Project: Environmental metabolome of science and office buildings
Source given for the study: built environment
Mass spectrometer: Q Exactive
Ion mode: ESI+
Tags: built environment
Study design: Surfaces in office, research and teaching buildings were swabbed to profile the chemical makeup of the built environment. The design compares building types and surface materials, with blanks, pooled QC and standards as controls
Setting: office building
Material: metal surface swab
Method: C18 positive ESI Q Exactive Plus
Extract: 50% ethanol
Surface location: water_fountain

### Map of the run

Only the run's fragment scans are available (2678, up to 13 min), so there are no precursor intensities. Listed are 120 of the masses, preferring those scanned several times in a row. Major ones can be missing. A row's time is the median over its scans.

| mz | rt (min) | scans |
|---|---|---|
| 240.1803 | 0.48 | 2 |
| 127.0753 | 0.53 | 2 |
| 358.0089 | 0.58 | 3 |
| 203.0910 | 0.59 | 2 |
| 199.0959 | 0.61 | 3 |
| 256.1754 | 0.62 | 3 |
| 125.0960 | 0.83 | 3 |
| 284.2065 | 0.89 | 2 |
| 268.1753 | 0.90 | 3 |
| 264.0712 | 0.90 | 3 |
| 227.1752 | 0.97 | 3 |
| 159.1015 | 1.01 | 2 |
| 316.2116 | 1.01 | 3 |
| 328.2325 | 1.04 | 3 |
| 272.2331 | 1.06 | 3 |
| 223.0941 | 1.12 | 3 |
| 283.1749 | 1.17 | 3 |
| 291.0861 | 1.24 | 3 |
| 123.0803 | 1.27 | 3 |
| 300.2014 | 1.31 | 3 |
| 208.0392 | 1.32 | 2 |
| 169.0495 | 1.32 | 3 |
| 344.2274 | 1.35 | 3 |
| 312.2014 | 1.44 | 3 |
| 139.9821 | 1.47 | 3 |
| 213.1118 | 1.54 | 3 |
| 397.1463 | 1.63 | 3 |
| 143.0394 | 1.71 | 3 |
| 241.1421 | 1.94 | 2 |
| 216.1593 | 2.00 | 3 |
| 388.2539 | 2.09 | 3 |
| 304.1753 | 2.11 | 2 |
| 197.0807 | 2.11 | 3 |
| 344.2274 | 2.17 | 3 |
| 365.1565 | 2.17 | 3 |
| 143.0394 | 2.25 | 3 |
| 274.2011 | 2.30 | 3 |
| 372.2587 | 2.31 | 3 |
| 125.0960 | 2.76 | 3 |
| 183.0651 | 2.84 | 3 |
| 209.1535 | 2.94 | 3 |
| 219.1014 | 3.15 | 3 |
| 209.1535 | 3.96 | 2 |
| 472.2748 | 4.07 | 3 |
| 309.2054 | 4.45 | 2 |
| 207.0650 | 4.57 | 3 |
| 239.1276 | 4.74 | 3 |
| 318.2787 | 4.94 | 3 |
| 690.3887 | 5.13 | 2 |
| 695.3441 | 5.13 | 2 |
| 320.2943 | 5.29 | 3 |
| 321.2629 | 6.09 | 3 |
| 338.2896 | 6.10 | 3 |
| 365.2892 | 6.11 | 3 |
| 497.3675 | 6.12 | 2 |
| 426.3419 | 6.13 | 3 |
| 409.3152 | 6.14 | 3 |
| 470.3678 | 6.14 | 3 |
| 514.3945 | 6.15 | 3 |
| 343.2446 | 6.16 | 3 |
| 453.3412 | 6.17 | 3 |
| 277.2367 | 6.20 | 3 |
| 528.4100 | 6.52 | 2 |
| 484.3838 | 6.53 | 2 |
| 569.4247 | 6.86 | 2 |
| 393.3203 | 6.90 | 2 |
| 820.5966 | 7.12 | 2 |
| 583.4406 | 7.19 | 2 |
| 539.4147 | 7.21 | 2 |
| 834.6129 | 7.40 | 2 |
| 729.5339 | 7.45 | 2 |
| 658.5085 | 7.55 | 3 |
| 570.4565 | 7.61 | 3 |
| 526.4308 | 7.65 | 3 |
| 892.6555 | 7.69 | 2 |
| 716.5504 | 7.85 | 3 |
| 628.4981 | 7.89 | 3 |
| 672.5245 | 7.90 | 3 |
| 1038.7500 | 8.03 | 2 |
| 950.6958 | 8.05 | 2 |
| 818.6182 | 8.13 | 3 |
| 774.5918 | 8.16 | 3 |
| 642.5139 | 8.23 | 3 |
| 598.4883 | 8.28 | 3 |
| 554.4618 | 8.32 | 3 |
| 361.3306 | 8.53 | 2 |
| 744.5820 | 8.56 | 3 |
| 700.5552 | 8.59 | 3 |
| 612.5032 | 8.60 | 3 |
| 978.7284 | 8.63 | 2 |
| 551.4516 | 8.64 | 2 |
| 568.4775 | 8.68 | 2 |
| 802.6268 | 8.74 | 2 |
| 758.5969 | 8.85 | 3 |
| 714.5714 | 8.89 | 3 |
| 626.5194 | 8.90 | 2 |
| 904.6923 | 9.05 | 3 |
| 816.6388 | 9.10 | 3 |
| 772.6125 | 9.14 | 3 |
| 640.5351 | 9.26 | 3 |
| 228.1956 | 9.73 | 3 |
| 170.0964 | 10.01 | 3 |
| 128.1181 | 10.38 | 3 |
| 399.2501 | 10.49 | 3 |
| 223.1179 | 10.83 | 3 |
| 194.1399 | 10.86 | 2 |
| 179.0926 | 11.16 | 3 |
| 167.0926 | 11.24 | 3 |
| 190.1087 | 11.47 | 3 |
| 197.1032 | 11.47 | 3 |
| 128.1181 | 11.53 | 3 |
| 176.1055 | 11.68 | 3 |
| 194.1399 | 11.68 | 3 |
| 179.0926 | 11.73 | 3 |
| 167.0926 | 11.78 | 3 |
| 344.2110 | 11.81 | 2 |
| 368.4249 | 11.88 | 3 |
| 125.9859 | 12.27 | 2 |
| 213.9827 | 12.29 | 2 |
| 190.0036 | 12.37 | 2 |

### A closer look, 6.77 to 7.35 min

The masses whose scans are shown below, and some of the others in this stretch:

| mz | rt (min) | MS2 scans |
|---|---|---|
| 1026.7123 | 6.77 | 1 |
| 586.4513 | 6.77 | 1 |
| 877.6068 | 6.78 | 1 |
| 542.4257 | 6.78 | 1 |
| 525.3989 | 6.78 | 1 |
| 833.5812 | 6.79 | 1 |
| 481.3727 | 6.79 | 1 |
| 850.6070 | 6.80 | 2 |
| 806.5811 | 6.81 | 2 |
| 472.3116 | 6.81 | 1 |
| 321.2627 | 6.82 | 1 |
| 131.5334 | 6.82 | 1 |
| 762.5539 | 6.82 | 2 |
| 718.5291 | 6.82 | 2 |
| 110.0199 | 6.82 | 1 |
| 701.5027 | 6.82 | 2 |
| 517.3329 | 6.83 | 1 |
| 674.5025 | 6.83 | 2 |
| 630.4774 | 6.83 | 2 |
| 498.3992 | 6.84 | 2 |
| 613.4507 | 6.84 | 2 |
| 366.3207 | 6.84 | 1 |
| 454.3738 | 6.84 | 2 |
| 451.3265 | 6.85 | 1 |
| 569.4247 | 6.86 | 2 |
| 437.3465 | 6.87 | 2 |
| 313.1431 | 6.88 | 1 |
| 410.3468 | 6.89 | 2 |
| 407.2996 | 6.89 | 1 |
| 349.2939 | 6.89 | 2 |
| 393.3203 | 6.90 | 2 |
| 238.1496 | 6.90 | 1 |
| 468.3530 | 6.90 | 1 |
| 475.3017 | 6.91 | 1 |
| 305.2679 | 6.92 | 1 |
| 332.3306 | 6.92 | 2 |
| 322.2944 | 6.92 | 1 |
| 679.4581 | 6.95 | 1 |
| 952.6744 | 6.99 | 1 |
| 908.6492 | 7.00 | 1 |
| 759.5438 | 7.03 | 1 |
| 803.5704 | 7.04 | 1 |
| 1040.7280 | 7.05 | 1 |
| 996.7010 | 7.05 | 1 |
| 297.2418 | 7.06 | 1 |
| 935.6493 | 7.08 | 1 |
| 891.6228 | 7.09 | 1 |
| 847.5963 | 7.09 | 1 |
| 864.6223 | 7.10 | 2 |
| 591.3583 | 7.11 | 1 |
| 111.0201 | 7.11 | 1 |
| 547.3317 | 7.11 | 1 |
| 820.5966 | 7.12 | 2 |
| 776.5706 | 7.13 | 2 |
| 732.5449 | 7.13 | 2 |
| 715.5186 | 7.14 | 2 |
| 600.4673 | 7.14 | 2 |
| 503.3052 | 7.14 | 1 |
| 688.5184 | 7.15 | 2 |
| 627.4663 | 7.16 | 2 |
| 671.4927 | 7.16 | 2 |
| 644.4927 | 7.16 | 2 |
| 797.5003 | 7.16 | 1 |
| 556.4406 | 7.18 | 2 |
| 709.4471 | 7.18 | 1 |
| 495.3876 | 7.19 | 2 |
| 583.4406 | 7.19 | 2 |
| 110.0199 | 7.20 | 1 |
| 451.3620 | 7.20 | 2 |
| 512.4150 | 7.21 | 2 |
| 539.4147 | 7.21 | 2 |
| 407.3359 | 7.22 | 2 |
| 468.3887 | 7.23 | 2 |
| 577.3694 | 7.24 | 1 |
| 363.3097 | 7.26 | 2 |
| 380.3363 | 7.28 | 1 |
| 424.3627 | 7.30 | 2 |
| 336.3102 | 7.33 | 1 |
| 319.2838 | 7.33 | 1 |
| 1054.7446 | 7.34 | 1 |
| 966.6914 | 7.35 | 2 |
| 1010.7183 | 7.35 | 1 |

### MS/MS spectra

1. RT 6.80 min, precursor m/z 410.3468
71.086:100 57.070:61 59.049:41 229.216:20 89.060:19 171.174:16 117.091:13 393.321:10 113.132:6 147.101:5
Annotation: Likely formula C21H44O6 ([M+NH4]+, ion C21H48NO6+). Class: Organooxygen compounds.
Peak formulas, by exact mass: 57.070: C4H9+ | 59.049: C3H7O+ | 71.086: C5H11+ | 113.132: C8H17+ | 117.091: C6H13O2+ | 147.101: C7H15O3+ | 171.174: C11H23O+ | 393.321: C21H45O6+
Chance of each structure for C21H44O6 [M+NH4]+: CCCCCCCCOCC(C)OCC(C)OCC(C)OCCOCCO (in silico) (0.11) | something else (0.89)

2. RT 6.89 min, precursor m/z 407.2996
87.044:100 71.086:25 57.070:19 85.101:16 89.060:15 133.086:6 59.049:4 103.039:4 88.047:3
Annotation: Ion formula probably C21H43O7+.
Peak formulas, by exact mass: 57.070: C4H9+ | 59.049: C3H7O+ | 71.086: C5H11+ | 85.101: C6H13+ | 87.044: C4H7O2+ | 89.060: C4H9O2+

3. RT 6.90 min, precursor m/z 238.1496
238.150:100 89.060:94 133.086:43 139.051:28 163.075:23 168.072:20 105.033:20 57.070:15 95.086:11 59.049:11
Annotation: Not annotated.

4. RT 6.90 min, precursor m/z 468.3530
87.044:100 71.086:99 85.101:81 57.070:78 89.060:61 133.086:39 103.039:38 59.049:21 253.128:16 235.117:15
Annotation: Likely formula C23H46O8 ([M+NH4]+, ion C23H50NO8+). Class: Carboxylic acids and derivatives.
Peak formulas, by exact mass: 57.070: C4H9+ | 59.049: C3H7O+ | 71.086: C5H11+ | 85.101: C6H13+ | 87.044: C4H7O2+ | 89.060: C4H9O2+ | 103.039: C4H7O3+ | 235.117: C10H19O6+ | 253.128: C10H21O7+
Chance of each structure for C23H46O8 [M+NH4]+: CCCCCCCCCCOCC(C)OCCOCCOCCOCCOCC(=O)O (in silico) (0.15) | something else (0.85)

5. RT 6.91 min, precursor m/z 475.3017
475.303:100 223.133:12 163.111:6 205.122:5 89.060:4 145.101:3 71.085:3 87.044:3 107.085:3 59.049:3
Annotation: Small ions: 163.111 C11H15O+, 145.101 C11H13+, 107.085 C8H11+, 89.060 C4H9O2+, 87.044 C4H7O2+, 71.085 C5H11+, 59.049 C3H7O+. Tentative formulas, best first: C23H43N2O8+ 0.15.

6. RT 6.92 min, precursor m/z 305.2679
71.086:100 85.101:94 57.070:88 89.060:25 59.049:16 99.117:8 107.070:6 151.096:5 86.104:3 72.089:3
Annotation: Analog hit: Triethylene Glycol Monododecyl Ether | CCCCCCCCCCCCOCCOCCOCCO | [M+H]+ | delta -14.0157 | -CH2. (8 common, 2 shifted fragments) So [M+H]+ of C17H36O4. Probably one CH2 fewer (demethylated form or lower homolog); the site is not known. The scaffold is a hypothesis.
Peak formulas, by exact mass: 57.070: C4H9+ | 59.049: C3H7O+ | 71.086: C5H11+ | 85.101: C6H13+ | 99.117: C7H15+ | 107.070: C4H11O3+ | 151.096: C6H15O4+

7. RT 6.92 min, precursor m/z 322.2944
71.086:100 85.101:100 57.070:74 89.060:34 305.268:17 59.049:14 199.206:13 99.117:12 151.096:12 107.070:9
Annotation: Elutes with scan 6, and the two masses fit one molecule, C17H36O4, as [M+H]+ there and [M+NH4]+ here. So this ion is probably C17H40NO4+.
Peak formulas, by exact mass: 57.070: C4H9+ | 59.049: C3H7O+ | 71.086: C5H11+ | 85.101: C6H13+ | 99.117: C7H15+ | 107.070: C4H11O3+ | 151.096: C6H15O4+ | 305.268: C17H37O4+
Chance of each structure for C17H36O4 [M+NH4]+: 2-[2-[2-(8-methyldecoxy)ethoxy]ethoxy]ethanol, CCC(C)CCCCCCCOCCOCCOCCO (0.07) | 2-[2-(2-undecoxyethoxy)ethoxy]ethanol, CCCCCCCCCCCOCCOCCOCCO (0.05) | something else (0.88)

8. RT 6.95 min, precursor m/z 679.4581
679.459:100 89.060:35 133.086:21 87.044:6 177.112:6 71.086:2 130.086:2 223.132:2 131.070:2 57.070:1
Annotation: Ion formula probably C33H68NaO12+. This ion alone may not settle the call.
Peak formulas, by exact mass: 57.070: C4H9+ | 71.086: C5H11+ | 87.044: C4H7O2+ | 89.060: C4H9O2+ | 131.070: C6H11O3+ | 177.112: C8H17O4+ | 223.132: C13H19O3+ | 679.459: precursor

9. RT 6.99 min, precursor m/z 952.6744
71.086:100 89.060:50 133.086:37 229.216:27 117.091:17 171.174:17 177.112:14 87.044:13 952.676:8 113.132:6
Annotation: Ion formula probably C46H98NO18+. This scan alone may not settle the call.
Peak formulas, by exact mass: 71.086: C5H11+ | 87.044: C4H7O2+ | 89.060: C4H9O2+ | 113.132: C8H17+ | 117.091: C6H13O2+ | 171.174: C11H23O+ | 177.112: C8H17O4+ | 229.216: C14H29O2+ | 952.676: precursor
Chance of each structure for C46H94O18 [M+NH4]+: CCCCCCCCCCCCOCCOCCOCCOCCOCCOCCOCCOCCOCCOCCOCCOCCOCCOCCOCCOCCOCCO (0.35) | something else (0.65)

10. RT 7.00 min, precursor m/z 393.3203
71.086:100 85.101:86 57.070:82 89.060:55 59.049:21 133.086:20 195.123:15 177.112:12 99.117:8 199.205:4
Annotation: Comes out with scan 1, and the two masses fit one molecule, C21H44O6, as [M+NH4]+ there and [M+H]+ here. So this ion is probably C21H45O6+.
Peak formulas, by exact mass: 57.070: C4H9+ | 59.049: C3H7O+ | 71.086: C5H11+ | 85.101: C6H13+ | 99.117: C7H15+ | 195.123: C8H19O5+ | 199.205: C13H27O+

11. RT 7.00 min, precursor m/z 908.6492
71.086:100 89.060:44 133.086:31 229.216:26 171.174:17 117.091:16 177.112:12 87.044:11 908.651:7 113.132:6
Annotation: Likely formula C44H90O17 ([M+NH4]+, ion C44H94NO17+). This scan alone may not settle the call.
Peak formulas, by exact mass: 71.086: C5H11+ | 87.044: C4H7O2+ | 89.060: C4H9O2+ | 113.132: C8H17+ | 117.091: C6H13O2+ | 171.174: C11H23O+ | 177.112: C8H17O4+ | 229.216: C14H29O2+ | 908.651: precursor
Chance of each structure for C44H90O17 [M+NH4]+: CCCCCCCCCCCCOCCOCCOCCOCCOCCOCCOCCOCCOCCOCCOCCOCCOCCOCCOCCOCCO (0.16) | something else (0.84)

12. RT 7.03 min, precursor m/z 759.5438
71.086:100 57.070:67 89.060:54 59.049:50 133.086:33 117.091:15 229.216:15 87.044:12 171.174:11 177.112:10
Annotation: Tentatively CCCCCCCCCCCCOCCOCCOCCOCCOCCOCCOCCOCCOCCOCCOCCOCCOCCO or a related isomer (C38H78O14, [M+H]+).
Peak formulas, by exact mass: 57.070: C4H9+ | 59.049: C3H7O+ | 71.086: C5H11+ | 87.044: C4H7O2+ | 89.060: C4H9O2+ | 117.091: C6H13O2+ | 171.174: C11H23O+ | 177.112: C8H17O4+ | 229.216: C14H29O2+

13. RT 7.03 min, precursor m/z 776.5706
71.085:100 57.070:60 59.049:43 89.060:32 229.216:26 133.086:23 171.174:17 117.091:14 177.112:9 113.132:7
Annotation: Ion formula probably C38H82NO14+.
Peak formulas, by exact mass: 57.070: C4H9+ | 59.049: C3H7O+ | 71.085: C5H11+ | 89.060: C4H9O2+ | 113.132: C8H17+ | 117.091: C6H13O2+ | 171.174: C11H23O+ | 177.112: C8H17O4+ | 229.216: C14H29O2+
Chance of each structure for C38H78O14 [M+NH4]+: CCCCCCCCOCC(C)OCC(C)OCC(C)OCC(C)OCCOCCOCCOCCOCCOCCOCCOCCOCCO (in silico) (0.22) | something else (0.78)

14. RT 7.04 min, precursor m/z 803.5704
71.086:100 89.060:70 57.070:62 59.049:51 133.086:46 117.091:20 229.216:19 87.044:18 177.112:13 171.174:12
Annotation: Small ions: 171.174 C11H23O+, 117.091 C6H13O2+, 89.060 C4H9O2+, 87.044 C4H7O2+, 71.086 C5H11+, 59.049 C3H7O+, 57.070 C4H9+.

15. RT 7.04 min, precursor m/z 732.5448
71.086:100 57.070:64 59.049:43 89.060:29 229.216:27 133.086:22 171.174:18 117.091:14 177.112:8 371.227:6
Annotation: Likely formula C36H74O13 ([M+NH4]+, ion C36H78NO13+).
Peak formulas, by exact mass: 57.070: C4H9+ | 59.049: C3H7O+ | 71.086: C5H11+ | 89.060: C4H9O2+ | 117.091: C6H13O2+ | 171.174: C11H23O+ | 177.112: C8H17O4+ | 229.216: C14H29O2+ | 371.227: C16H35O9+
Chance of each structure for C36H74O13 [M+NH4]+: CCCCCCCCOCC(C)OCC(C)OCC(C)OCC(C)OCCOCCOCCOCCOCCOCCOCCOCCO (in silico) (0.17) | something else (0.83)

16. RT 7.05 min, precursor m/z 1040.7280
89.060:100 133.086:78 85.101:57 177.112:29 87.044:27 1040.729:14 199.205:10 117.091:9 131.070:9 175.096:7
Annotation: Tentatively CCCCCCCCCCCCOCCOCCOCCOCCOCCOCCOCCOCCOCCOCCOCCOCCOCCOCCOCCOCCOCCOCCOCCO or a related isomer (C50H102O20, [M+NH4]+).
Peak formulas, by exact mass: 85.101: C6H13+ | 87.044: C4H7O2+ | 89.060: C4H9O2+ | 117.091: C6H13O2+ | 131.070: C6H11O3+ | 175.096: C8H15O4+ | 177.112: C8H17O4+ | 199.205: C13H27O+ | 1040.729: precursor

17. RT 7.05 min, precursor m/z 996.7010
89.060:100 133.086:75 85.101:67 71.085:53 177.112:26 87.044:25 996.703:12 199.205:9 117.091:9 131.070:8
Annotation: Likely formula C48H98O19 ([M+NH4]+, ion C48H102NO19+).
Peak formulas, by exact mass: 71.085: C5H11+ | 85.101: C6H13+ | 87.044: C4H7O2+ | 89.060: C4H9O2+ | 117.091: C6H13O2+ | 131.070: C6H11O3+ | 177.112: C8H17O4+ | 199.205: C13H27O+ | 996.703: precursor

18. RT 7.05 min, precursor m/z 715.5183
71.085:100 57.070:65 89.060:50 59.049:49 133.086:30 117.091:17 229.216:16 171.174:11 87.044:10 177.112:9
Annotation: Elutes with scan 15, and the two masses fit one molecule, C36H74O13, as [M+NH4]+ there and [M+H]+ here. The ion is then C36H75O13+.
Peak formulas, by exact mass: 57.070: C4H9+ | 59.049: C3H7O+ | 71.085: C5H11+ | 87.044: C4H7O2+ | 89.060: C4H9O2+ | 117.091: C6H13O2+ | 171.174: C11H23O+ | 177.112: C8H17O4+ | 229.216: C14H29O2+

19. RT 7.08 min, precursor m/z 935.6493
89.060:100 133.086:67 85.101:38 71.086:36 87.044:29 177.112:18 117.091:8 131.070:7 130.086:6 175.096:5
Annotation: Ion formula probably C46H95O18+. This ion alone may not settle the call.
Peak formulas, by exact mass: 71.086: C5H11+ | 85.101: C6H13+ | 87.044: C4H7O2+ | 89.060: C4H9O2+ | 117.091: C6H13O2+ | 131.070: C6H11O3+ | 175.096: C8H15O4+ | 177.112: C8H17O4+

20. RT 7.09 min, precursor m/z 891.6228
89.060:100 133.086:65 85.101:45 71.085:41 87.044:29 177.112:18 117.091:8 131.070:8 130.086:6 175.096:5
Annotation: Ion formula probably C44H91O17+. This ion alone may not settle the call.
Peak formulas, by exact mass: 71.085: C5H11+ | 85.101: C6H13+ | 87.044: C4H7O2+ | 89.060: C4H9O2+ | 117.091: C6H13O2+ | 131.070: C6H11O3+ | 175.096: C8H15O4+ | 177.112: C8H17O4+

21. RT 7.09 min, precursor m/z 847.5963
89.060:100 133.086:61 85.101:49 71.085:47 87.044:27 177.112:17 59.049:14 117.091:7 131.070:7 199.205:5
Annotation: Ion formula probably C42H87O16+. Class: Organooxygen compounds.
Peak formulas, by exact mass: 59.049: C3H7O+ | 71.085: C5H11+ | 85.101: C6H13+ | 87.044: C4H7O2+ | 89.060: C4H9O2+ | 117.091: C6H13O2+ | 131.070: C6H11O3+ | 177.112: C8H17O4+ | 199.205: C13H27O+

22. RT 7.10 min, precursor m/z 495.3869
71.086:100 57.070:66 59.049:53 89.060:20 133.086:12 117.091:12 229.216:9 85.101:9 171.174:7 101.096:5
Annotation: Ion formula probably C26H55O8+. This ion alone may not settle the call.
Peak formulas, by exact mass: 57.070: C4H9+ | 59.049: C3H7O+ | 71.086: C5H11+ | 85.101: C6H13+ | 89.060: C4H9O2+ | 101.096: C6H13O+ | 117.091: C6H13O2+ | 171.174: C11H23O+ | 229.216: C14H29O2+

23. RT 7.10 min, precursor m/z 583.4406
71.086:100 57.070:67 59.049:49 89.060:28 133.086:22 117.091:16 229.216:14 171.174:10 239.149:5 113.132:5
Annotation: The ion is C30H63O10+. Class: Organooxygen compounds.
Peak formulas, by exact mass: 57.070: C4H9+ | 59.049: C3H7O+ | 71.086: C5H11+ | 89.060: C4H9O2+ | 113.132: C8H17+ | 117.091: C6H13O2+ | 171.174: C11H23O+ | 229.216: C14H29O2+ | 239.149: C10H23O6+

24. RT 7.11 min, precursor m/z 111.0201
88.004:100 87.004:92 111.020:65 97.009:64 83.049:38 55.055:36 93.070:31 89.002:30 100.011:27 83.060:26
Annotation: Unassigned.

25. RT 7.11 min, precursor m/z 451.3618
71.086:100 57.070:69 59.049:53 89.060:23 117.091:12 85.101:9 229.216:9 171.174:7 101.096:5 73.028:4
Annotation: Ion formula probably C24H51O7+. This ion alone may not settle the call.
Peak formulas, by exact mass: 57.070: C4H9+ | 59.049: C3H7O+ | 71.086: C5H11+ | 85.101: C6H13+ | 101.096: C6H13O+ | 117.091: C6H13O2+ | 171.174: C11H23O+ | 229.216: C14H29O2+

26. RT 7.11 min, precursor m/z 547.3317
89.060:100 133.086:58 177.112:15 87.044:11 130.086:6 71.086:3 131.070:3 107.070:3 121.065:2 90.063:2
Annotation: [M+H]+ of C24H50O13, probably dodecaethylene glycol, OCCOCCOCCOCCOCCOCCOCCOCCOCCOCCOCCOCCO. Class: Organooxygen compounds.
Peak formulas, by exact mass: 87.044: C4H7O2+ | 89.060: C4H9O2+ (*CCOCCO) | 177.112: C8H17O4+ (*CCOCCOCCOCCO)
Chance of each structure for C24H50O13 [M+H]+: dodecaethylene glycol, OCCOCCOCCOCCOCCOCCOCCOCCOCCOCCOCCOCCO (0.83) | something else (0.17)

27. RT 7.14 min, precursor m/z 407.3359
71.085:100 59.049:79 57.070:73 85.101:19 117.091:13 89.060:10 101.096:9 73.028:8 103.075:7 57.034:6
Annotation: Likely formula C22H46O6 ([M+H]+, ion C22H47O6+). Class: Organooxygen compounds.
Peak formulas, by exact mass: 57.034: C3H5O+ | 57.070: C4H9+ | 59.049: C3H7O+ | 71.085: C5H11+ | 73.028: C3H5O2+ | 85.101: C6H13+ | 101.096: C6H13O+ | 103.075: C5H11O2+ | 117.091: C6H13O2+

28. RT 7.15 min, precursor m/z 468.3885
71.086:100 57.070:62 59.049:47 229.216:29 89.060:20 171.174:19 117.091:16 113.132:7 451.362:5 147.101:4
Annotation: Likely formula C24H50O7 ([M+NH4]+, ion C24H54NO7+). Class: Organooxygen compounds.
Peak formulas, by exact mass: 57.070: C4H9+ | 59.049: C3H7O+ | 71.086: C5H11+ | 113.132: C8H17+ | 117.091: C6H13O2+ | 147.101: C7H15O3+ | 171.174: C11H23O+ | 229.216: C14H29O2+ | 451.362: C24H51O7+
Chance of each structure for C24H50O7 [M+NH4]+: CCCCCCCCOCC(C)OCC(C)OCC(C)OCC(C)OCCOCCO (in silico) (0.11) | CCCCC(CC)COCC(C)OCC(C)OCC(C)OCC(C)OCCOCCO (in silico) (0.03) | something else (0.86)

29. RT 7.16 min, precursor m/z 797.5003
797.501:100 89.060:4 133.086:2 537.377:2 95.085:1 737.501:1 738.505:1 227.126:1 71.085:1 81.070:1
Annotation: Small ions: 95.085 C7H11+, 89.060 C4H9O2+, 81.070 C6H9+, 71.085 C5H11+.

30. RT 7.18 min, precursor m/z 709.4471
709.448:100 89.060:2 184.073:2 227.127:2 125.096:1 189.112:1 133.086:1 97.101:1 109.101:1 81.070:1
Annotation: Small ions: 125.096 C8H13O+, 109.101 C8H13+, 97.101 C7H13+, 89.060 C4H9O2+, 81.070 C6H9+.

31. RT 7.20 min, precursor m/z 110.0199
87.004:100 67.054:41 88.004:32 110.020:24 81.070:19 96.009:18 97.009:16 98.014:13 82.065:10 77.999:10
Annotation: Not annotated.

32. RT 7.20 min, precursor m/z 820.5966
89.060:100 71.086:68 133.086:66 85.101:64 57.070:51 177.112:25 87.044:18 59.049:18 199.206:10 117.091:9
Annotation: Likely formula C40H82O15 ([M+NH4]+, ion C40H86NO15+).
Peak formulas, by exact mass: 57.070: C4H9+ | 59.049: C3H7O+ | 71.086: C5H11+ | 85.101: C6H13+ | 87.044: C4H7O2+ | 89.060: C4H9O2+ | 117.091: C6H13O2+ | 177.112: C8H17O4+ | 199.206: C13H27O+

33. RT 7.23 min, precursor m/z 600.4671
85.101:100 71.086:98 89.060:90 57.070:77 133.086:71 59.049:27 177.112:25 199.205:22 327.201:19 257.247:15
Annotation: Tentatively CCCCCCCCCCOCC(C)OCC(C)OCCOCCOCCOCCOCCOCCOCCO or a related isomer (C30H62O10, [M+NH4]+). Class: Organooxygen compounds.
Peak formulas, by exact mass: 57.070: C4H9+ | 59.049: C3H7O+ | 71.086: C5H11+ | 85.101: C6H13+ | 89.060: C4H9O2+ | 177.112: C8H17O4+ | 199.205: C13H27O+ | 257.247: C16H33O2+ | 327.201: C14H31O8+

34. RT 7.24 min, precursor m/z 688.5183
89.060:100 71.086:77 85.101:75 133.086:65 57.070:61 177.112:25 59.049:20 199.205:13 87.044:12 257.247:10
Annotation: Tentatively CCCCCCCCCCCCOCCOCCOCCOCCOCCOCCOCCOCCOCCOCCOCCO or a related isomer (C34H70O12, [M+NH4]+). Class: Organooxygen compounds.
Peak formulas, by exact mass: 57.070: C4H9+ | 59.049: C3H7O+ | 71.086: C5H11+ | 85.101: C6H13+ | 87.044: C4H7O2+ | 89.060: C4H9O2+ | 177.112: C8H17O4+ | 199.205: C13H27O+ | 257.247: C16H33O2+

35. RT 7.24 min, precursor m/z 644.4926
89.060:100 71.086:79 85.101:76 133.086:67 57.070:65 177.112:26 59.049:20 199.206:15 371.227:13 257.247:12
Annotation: Tentatively CCCCCCCCCCCCOCCOCCOCCOCCOCCOCCOCCOCCOCCOCCO or a related isomer (C32H66O11, [M+NH4]+). Class: Organooxygen compounds.
Peak formulas, by exact mass: 57.070: C4H9+ | 59.049: C3H7O+ | 71.086: C5H11+ | 85.101: C6H13+ | 89.060: C4H9O2+ | 177.112: C8H17O4+ | 199.206: C13H27O+ | 257.247: C16H33O2+ | 371.227: C16H35O9+

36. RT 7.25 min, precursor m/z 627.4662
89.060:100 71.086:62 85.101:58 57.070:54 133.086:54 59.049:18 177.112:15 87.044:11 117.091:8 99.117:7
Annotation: Appears at about the same time as scan 35, and together they fit one molecule, C32H66O11, as [M+NH4]+ there and [M+H]+ here. Tentatively CCCCCCCCCCCCOCCOCCOCCOCCOCCOCCOCCOCCOCCOCCO or a related isomer (C32H66O11, [M+H]+). Class: Organooxygen compounds.
Peak formulas, by exact mass: 57.070: C4H9+ | 59.049: C3H7O+ | 71.086: C5H11+ | 85.101: C6H13+ | 87.044: C4H7O2+ | 89.060: C4H9O2+ | 99.117: C7H15+ | 117.091: C6H13O2+ | 177.112: C8H17O4+

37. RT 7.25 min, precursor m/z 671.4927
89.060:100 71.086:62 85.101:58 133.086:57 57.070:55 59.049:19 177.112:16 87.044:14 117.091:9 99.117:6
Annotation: Elutes with scan 34, and together they fit one molecule, C34H70O12, as [M+NH4]+ there and [M+H]+ here. Tentatively CCCCCCCCCCCCOCCOCCOCCOCCOCCOCCOCCOCCOCCOCCOCCO or a related isomer (C34H70O12, [M+H]+). Class: Organooxygen compounds.
Peak formulas, by exact mass: 57.070: C4H9+ | 59.049: C3H7O+ | 71.086: C5H11+ | 85.101: C6H13+ | 87.044: C4H7O2+ | 89.060: C4H9O2+ | 99.117: C7H15+ | 117.091: C6H13O2+ | 177.112: C8H17O4+

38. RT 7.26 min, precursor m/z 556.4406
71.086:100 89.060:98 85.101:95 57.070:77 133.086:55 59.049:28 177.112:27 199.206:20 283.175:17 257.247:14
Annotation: Likely Octaethylene glycol monododecyl ether, CCCCCCCCCCCCOCCOCCOCCOCCOCCOCCOCCOCCO or a close isomer (C28H58O9, [M+NH4]+).
Peak formulas, by exact mass: 57.070: C4H9+ | 59.049: C3H7O+ | 71.086: C5H11+ | 85.101: C6H13+ | 89.060: C4H9O2+ | 177.112: C8H17O4+ | 199.206: C13H27O+ | 257.247: C16H33O2+ | 283.175: C12H27O7+

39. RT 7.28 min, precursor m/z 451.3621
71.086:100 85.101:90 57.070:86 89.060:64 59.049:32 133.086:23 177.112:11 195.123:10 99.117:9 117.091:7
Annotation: Comes out with scan 28, and the two masses fit one molecule, C24H50O7, as [M+NH4]+ there and [M+H]+ here. Tentatively Hexaethylene glycol monododecyl ether, CCCCCCCCCCCCOCCOCCOCCOCCOCCOCCO or a related isomer (C24H50O7, [M+H]+). Class: Organooxygen compounds.
Peak formulas, by exact mass: 57.070: C4H9+ | 59.049: C3H7O+ | 71.086: C5H11+ | 85.101: C6H13+ | 99.117: C7H15+ | 117.091: C6H13O2+ | 195.123: C8H19O5+

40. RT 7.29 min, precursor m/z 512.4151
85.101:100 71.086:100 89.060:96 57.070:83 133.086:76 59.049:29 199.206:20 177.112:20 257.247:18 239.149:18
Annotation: Tentatively Dodecylheptaglycol, CCCCCCCCCCCCOCCOCCOCCOCCOCCOCCOCCO or a related isomer (C26H54O8, [M+NH4]+). Class: Organooxygen compounds.
Peak formulas, by exact mass: 57.070: C4H9+ | 59.049: C3H7O+ | 71.086: C5H11+ | 85.101: C6H13+ | 89.060: C4H9O2+ | 177.112: C8H17O4+ | 199.206: C13H27O+ | 239.149: C10H23O6+ | 257.247: C16H33O2+

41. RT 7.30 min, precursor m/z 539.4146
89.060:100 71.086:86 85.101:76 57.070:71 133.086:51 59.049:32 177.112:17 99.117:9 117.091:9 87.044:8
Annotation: Appears at about the same time as scan 38, and together they fit one molecule, C28H58O9, as [M+NH4]+ there and [M+H]+ here. Likely Octaethylene glycol monododecyl ether, CCCCCCCCCCCCOCCOCCOCCOCCOCCOCCOCCOCCO or a close isomer (C28H58O9, [M+H]+). Class: Organooxygen compounds.
Peak formulas, by exact mass: 57.070: C4H9+ | 59.049: C3H7O+ | 71.086: C5H11+ | 85.101: C6H13+ | 87.044: C4H7O2+ | 89.060: C4H9O2+ | 99.117: C7H15+ | 117.091: C6H13O2+ | 177.112: C8H17O4+

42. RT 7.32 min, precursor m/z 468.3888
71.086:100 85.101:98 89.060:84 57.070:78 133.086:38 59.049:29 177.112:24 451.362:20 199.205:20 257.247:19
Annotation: Comes out with scan 39, and the two masses fit one molecule, C24H50O7, as [M+H]+ there and [M+NH4]+ here. Tentatively Hexaethylene glycol monododecyl ether, CCCCCCCCCCCCOCCOCCOCCOCCOCCOCCO or a related isomer (C24H50O7, [M+NH4]+). Class: Organooxygen compounds.
Peak formulas, by exact mass: 57.070: C4H9+ | 59.049: C3H7O+ | 71.086: C5H11+ | 85.101: C6H13+ | 199.205: C13H27O+ | 257.247: C16H33O2+ | 451.362: C24H51O7+

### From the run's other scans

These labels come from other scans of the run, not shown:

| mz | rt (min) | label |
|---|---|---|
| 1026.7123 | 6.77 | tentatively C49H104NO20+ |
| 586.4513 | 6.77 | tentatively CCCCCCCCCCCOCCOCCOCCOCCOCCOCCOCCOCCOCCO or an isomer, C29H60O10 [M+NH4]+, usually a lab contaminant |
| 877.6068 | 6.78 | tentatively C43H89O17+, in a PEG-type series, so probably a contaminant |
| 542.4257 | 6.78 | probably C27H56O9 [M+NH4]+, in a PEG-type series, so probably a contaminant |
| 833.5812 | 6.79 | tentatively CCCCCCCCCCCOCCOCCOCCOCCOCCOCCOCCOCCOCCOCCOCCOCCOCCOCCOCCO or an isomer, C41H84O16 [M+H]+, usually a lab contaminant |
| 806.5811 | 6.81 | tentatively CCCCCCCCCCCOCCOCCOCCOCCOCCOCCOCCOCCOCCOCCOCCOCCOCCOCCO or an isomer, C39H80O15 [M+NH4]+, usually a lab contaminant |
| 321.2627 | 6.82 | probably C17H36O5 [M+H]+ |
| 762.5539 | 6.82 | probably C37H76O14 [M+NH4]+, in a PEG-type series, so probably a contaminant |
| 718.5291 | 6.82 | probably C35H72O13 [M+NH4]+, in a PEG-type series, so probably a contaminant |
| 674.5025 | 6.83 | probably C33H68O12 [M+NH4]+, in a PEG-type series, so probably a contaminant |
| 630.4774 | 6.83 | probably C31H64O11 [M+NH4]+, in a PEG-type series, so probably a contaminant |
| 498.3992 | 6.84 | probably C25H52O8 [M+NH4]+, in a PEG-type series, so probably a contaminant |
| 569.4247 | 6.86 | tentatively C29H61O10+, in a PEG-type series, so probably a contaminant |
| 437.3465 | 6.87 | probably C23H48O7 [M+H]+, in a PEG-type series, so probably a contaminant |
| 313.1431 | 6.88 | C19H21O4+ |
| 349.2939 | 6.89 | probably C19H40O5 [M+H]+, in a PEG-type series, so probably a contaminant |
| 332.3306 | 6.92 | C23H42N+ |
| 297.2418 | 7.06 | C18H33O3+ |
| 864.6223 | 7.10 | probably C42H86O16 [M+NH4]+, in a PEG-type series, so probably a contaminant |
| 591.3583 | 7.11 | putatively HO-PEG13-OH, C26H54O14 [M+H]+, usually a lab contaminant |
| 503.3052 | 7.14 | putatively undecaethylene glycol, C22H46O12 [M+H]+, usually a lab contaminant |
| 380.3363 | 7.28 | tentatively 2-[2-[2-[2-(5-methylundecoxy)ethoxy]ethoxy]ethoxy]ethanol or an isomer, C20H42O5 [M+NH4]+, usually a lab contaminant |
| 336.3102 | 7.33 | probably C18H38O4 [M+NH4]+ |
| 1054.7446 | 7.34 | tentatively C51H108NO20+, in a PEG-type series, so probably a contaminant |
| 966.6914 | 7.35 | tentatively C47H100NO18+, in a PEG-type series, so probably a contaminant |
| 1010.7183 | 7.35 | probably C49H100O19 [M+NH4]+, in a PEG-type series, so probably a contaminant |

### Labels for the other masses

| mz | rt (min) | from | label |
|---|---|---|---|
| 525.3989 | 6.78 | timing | probably [M+H]+ of the molecule that gives 542.4257 (C27H56O9), in a PEG-type series, so probably a contaminant |
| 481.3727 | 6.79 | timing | probably [M+H]+ of the molecule that gives 498.3992 (C25H52O8), in a PEG-type series, so probably a contaminant |
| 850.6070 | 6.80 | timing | probably [M+NH4]+ of the molecule that gives 833.5812 (C41H84O16), usually a lab contaminant |
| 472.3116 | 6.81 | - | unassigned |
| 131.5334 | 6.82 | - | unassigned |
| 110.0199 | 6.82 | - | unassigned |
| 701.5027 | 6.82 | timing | probably [M+H]+ of the molecule that gives 718.5291 (C35H72O13), in a PEG-type series, so probably a contaminant |
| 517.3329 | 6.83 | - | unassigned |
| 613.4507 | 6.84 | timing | probably [M+H]+ of the molecule that gives 630.4774 (C31H64O11), in a PEG-type series, so probably a contaminant |
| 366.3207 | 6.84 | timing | probably [M+NH4]+ of the molecule that gives 349.2939 (C19H40O5), in a PEG-type series, so probably a contaminant |
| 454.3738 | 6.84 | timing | probably [M+NH4]+ of the molecule that gives 437.3465 (C23H48O7), in a PEG-type series, so probably a contaminant |
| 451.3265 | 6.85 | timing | probably [M+H]+ of the molecule that gives 468.3530 (C23H46O8) |
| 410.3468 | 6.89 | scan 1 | probably C21H44O6 [M+NH4]+, in a PEG-type series, so probably a contaminant |
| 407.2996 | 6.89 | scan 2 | tentatively C21H43O7+ |
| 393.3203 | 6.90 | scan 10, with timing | probably [M+H]+ of the molecule that gives 410.3468 (C21H44O6), in a PEG-type series, so probably a contaminant |
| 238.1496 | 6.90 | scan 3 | unassigned |
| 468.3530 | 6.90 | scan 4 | probably C23H46O8 [M+NH4]+ |
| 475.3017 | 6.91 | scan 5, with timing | probably [M+K]+ of the molecule that gives 437.3465 (C23H48O7), in a PEG-type series, so probably a contaminant |
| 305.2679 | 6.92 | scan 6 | probably C17H36O4 [M+H]+ |
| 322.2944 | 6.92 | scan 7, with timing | probably [M+NH4]+ of the molecule that gives 305.2679 (C17H36O4) |
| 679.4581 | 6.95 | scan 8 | tentatively C33H68NaO12+ |
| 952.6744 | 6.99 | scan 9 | tentatively C46H98NO18+, in a PEG-type series, so probably a contaminant |
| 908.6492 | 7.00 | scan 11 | probably C44H90O17 [M+NH4]+, in a PEG-type series, so probably a contaminant |
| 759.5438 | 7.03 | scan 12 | tentatively CCCCCCCCCCCCOCCOCCOCCOCCOCCOCCOCCOCCOCCOCCOCCOCCOCCO or an isomer, C38H78O14 [M+H]+, usually a lab contaminant |
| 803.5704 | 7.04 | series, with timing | probably [M+H]+ of the molecule that gives 820.5966 (C40H82O15), in a PEG-type series, so probably a contaminant |
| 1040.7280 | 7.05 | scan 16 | tentatively CCCCCCCCCCCCOCCOCCOCCOCCOCCOCCOCCOCCOCCOCCOCCOCCOCCOCCOCCOCCOCCOCCOCCO or an isomer, C50H102O20 [M+NH4]+, usually a lab contaminant |
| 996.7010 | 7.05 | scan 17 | probably C48H98O19 [M+NH4]+, in a PEG-type series, so probably a contaminant |
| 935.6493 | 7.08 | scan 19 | tentatively C46H95O18+, in a PEG-type series, so probably a contaminant |
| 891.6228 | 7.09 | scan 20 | tentatively C44H91O17+, in a PEG-type series, so probably a contaminant |
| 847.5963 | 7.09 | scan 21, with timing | probably [M+H]+ of the molecule that gives 864.6223 (C42H86O16), in a PEG-type series, so probably a contaminant |
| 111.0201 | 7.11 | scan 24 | unassigned |
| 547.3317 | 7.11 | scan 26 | likely dodecaethylene glycol, C24H50O13 [M+H]+, usually a lab contaminant |
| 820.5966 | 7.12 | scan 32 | probably C40H82O15 [M+NH4]+, in a PEG-type series, so probably a contaminant |
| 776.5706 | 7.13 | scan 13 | tentatively C38H82NO14+, in a PEG-type series, so probably a contaminant |
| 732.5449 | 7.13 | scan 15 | probably C36H74O13 [M+NH4]+, in a PEG-type series, so probably a contaminant |
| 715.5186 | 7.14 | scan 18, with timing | probably [M+H]+ of the molecule that gives 732.5449 (C36H74O13), in a PEG-type series, so probably a contaminant |
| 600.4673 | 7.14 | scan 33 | tentatively CCCCCCCCCCOCC(C)OCC(C)OCCOCCOCCOCCOCCOCCOCCO or an isomer, C30H62O10 [M+NH4]+, usually a lab contaminant |
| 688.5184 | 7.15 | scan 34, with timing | probably [M+NH4]+ of the molecule that gives 671.4927 (C34H70O12), usually a lab contaminant |
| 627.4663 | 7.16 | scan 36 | tentatively CCCCCCCCCCCCOCCOCCOCCOCCOCCOCCOCCOCCOCCOCCO or an isomer, C32H66O11 [M+H]+, usually a lab contaminant |
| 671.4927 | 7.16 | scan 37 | tentatively CCCCCCCCCCCCOCCOCCOCCOCCOCCOCCOCCOCCOCCOCCOCCO or an isomer, C34H70O12 [M+H]+, usually a lab contaminant |
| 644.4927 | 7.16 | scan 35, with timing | probably [M+NH4]+ of the molecule that gives 627.4663 (tentatively CCCCCCCCCCCCOCCOCCOCCOCCOCCOCCOCCOCCOCCOCCO or an isomer), usually a lab contaminant |
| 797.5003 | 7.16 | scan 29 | unassigned |
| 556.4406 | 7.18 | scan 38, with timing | probably [M+NH4]+ of the molecule that gives 539.4147 (likely Octaethylene glycol monododecyl ether or an isomer), usually a lab contaminant |
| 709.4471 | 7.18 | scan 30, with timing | probably [M+K]+ of the molecule that gives 671.4927 (C34H70O12), usually a lab contaminant |
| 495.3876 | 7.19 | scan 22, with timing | probably [M+H]+ of the molecule that gives 512.4150 (tentatively Dodecylheptaglycol or an isomer), usually a lab contaminant |
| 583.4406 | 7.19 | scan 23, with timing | probably [M+H]+ of the molecule that gives 600.4673 (tentatively CCCCCCCCCCOCC(C)OCC(C)OCCOCCOCCOCCOCCOCCOCCO or an isomer), usually a lab contaminant |
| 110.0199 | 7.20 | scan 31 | unassigned |
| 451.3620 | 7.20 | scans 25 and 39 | tentatively Hexaethylene glycol monododecyl ether or an isomer, C24H50O7 [M+H]+, usually a lab contaminant |
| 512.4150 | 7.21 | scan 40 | tentatively Dodecylheptaglycol or an isomer, C26H54O8 [M+NH4]+, usually a lab contaminant |
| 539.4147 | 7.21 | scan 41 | likely Octaethylene glycol monododecyl ether or an isomer, C28H58O9 [M+H]+, usually a lab contaminant |
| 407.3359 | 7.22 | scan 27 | probably C22H46O6 [M+H]+, in a PEG-type series, so probably a contaminant |
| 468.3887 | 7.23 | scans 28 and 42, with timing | probably [M+NH4]+ of the molecule that gives 451.3620 (tentatively Hexaethylene glycol monododecyl ether or an isomer), usually a lab contaminant |
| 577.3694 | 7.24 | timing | probably [M+K]+ of the molecule that gives 539.4147 (likely Octaethylene glycol monododecyl ether or an isomer), usually a lab contaminant |
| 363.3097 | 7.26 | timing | probably [M+H]+ of the molecule that gives 380.3363 (C20H42O5), usually a lab contaminant |
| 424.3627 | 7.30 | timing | probably [M+NH4]+ of the molecule that gives 407.3359 (C22H46O6), in a PEG-type series, so probably a contaminant |
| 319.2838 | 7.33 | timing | probably [M+H]+ of the molecule that gives 336.3102 (C18H38O4) |

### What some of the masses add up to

- At 6.78 min, 2 masses probably come from one molecule, C27H56O9, in a PEG-type series, so probably a contaminant: 542.4257 [M+NH4]+ and 525.3989 [M+H]+.
- At 6.79 min, 2 masses probably come from one molecule, tentatively CCCCCCCCCCCOCCOCCOCCOCCOCCOCCOCCOCCOCCOCCOCCOCCOCCOCCOCCO or an isomer (C41H84O16), usually a lab contaminant: 833.5812 [M+H]+ and 850.6070 [M+NH4]+.
- At 6.82 min, 2 masses probably come from one molecule, C35H72O13, in a PEG-type series, so probably a contaminant: 718.5291 [M+NH4]+ and 701.5027 [M+H]+.
- At 6.83 min, 2 masses probably come from one molecule, C31H64O11, in a PEG-type series, so probably a contaminant: 630.4774 [M+NH4]+ and 613.4507 [M+H]+.
- At 6.84 min, 2 masses probably come from one molecule, C25H52O8, in a PEG-type series, so probably a contaminant: 498.3992 [M+NH4]+ and 481.3727 [M+H]+.
- At 6.87 min, 3 masses probably come from one molecule, C23H48O7, in a PEG-type series, so probably a contaminant: 437.3465 [M+H]+, 454.3738 [M+NH4]+ and 475.3017 [M+K]+.
- At 6.89 min, 2 masses probably come from one molecule, C21H44O6, in a PEG-type series, so probably a contaminant: 410.3468 [M+NH4]+ and 393.3203 [M+H]+.
- At 6.89 min, 2 masses probably come from one molecule, C19H40O5, in a PEG-type series, so probably a contaminant: 349.2939 [M+H]+ and 366.3207 [M+NH4]+.
- At 6.90 min, 2 masses probably come from one molecule, C23H46O8: 468.3530 [M+NH4]+ and 451.3265 [M+H]+.
- At 6.92 min, 2 masses probably come from one molecule, C17H36O4: 305.2679 [M+H]+ and 322.2944 [M+NH4]+.
- At 7.10 min, 2 masses probably come from one molecule, C42H86O16, in a PEG-type series, so probably a contaminant: 864.6223 [M+NH4]+ and 847.5963 [M+H]+.
- At 7.12 min, 2 masses probably come from one molecule, C40H82O15, in a PEG-type series, so probably a contaminant: 820.5966 [M+NH4]+ and 803.5704 [M+H]+.
- At 7.13 min, 2 masses probably come from one molecule, C36H74O13, in a PEG-type series, so probably a contaminant: 732.5449 [M+NH4]+ and 715.5186 [M+H]+.
- At 7.14 min, 2 masses probably come from one molecule, tentatively CCCCCCCCCCOCC(C)OCC(C)OCCOCCOCCOCCOCCOCCOCCO or an isomer (C30H62O10), usually a lab contaminant: 600.4673 [M+NH4]+ and 583.4406 [M+H]+.
- At 7.16 min, 2 masses probably come from one molecule, tentatively CCCCCCCCCCCCOCCOCCOCCOCCOCCOCCOCCOCCOCCOCCO or an isomer (C32H66O11), usually a lab contaminant: 627.4663 [M+H]+ and 644.4927 [M+NH4]+.
- At 7.16 min, 3 masses probably come from one molecule, tentatively CCCCCCCCCCCCOCCOCCOCCOCCOCCOCCOCCOCCOCCOCCOCCO or an isomer (C34H70O12), usually a lab contaminant: 671.4927 [M+H]+, 688.5184 [M+NH4]+ and 709.4471 [M+K]+.
- At 7.20 min, 2 masses probably come from one molecule, tentatively Hexaethylene glycol monododecyl ether or an isomer (C24H50O7), usually a lab contaminant: 451.3620 [M+H]+ and 468.3887 [M+NH4]+.
- At 7.21 min, 2 masses probably come from one molecule, tentatively Dodecylheptaglycol or an isomer (C26H54O8), usually a lab contaminant: 512.4150 [M+NH4]+ and 495.3876 [M+H]+.
- At 7.21 min, 3 masses probably come from one molecule, likely Octaethylene glycol monododecyl ether or an isomer (C28H58O9), usually a lab contaminant: 539.4147 [M+H]+, 556.4406 [M+NH4]+ and 577.3694 [M+K]+.
- At 7.22 min, 2 masses probably come from one molecule, C22H46O6, in a PEG-type series, so probably a contaminant: 407.3359 [M+H]+ and 424.3627 [M+NH4]+.
- At 7.28 min, 2 masses probably come from one molecule, tentatively 2-[2-[2-[2-(5-methylundecoxy)ethoxy]ethoxy]ethoxy]ethanol or an isomer (C20H42O5), usually a lab contaminant: 380.3363 [M+NH4]+ and 363.3097 [M+H]+.
- At 7.33 min, 2 masses probably come from one molecule, C18H38O4: 336.3102 [M+NH4]+ and 319.2838 [M+H]+.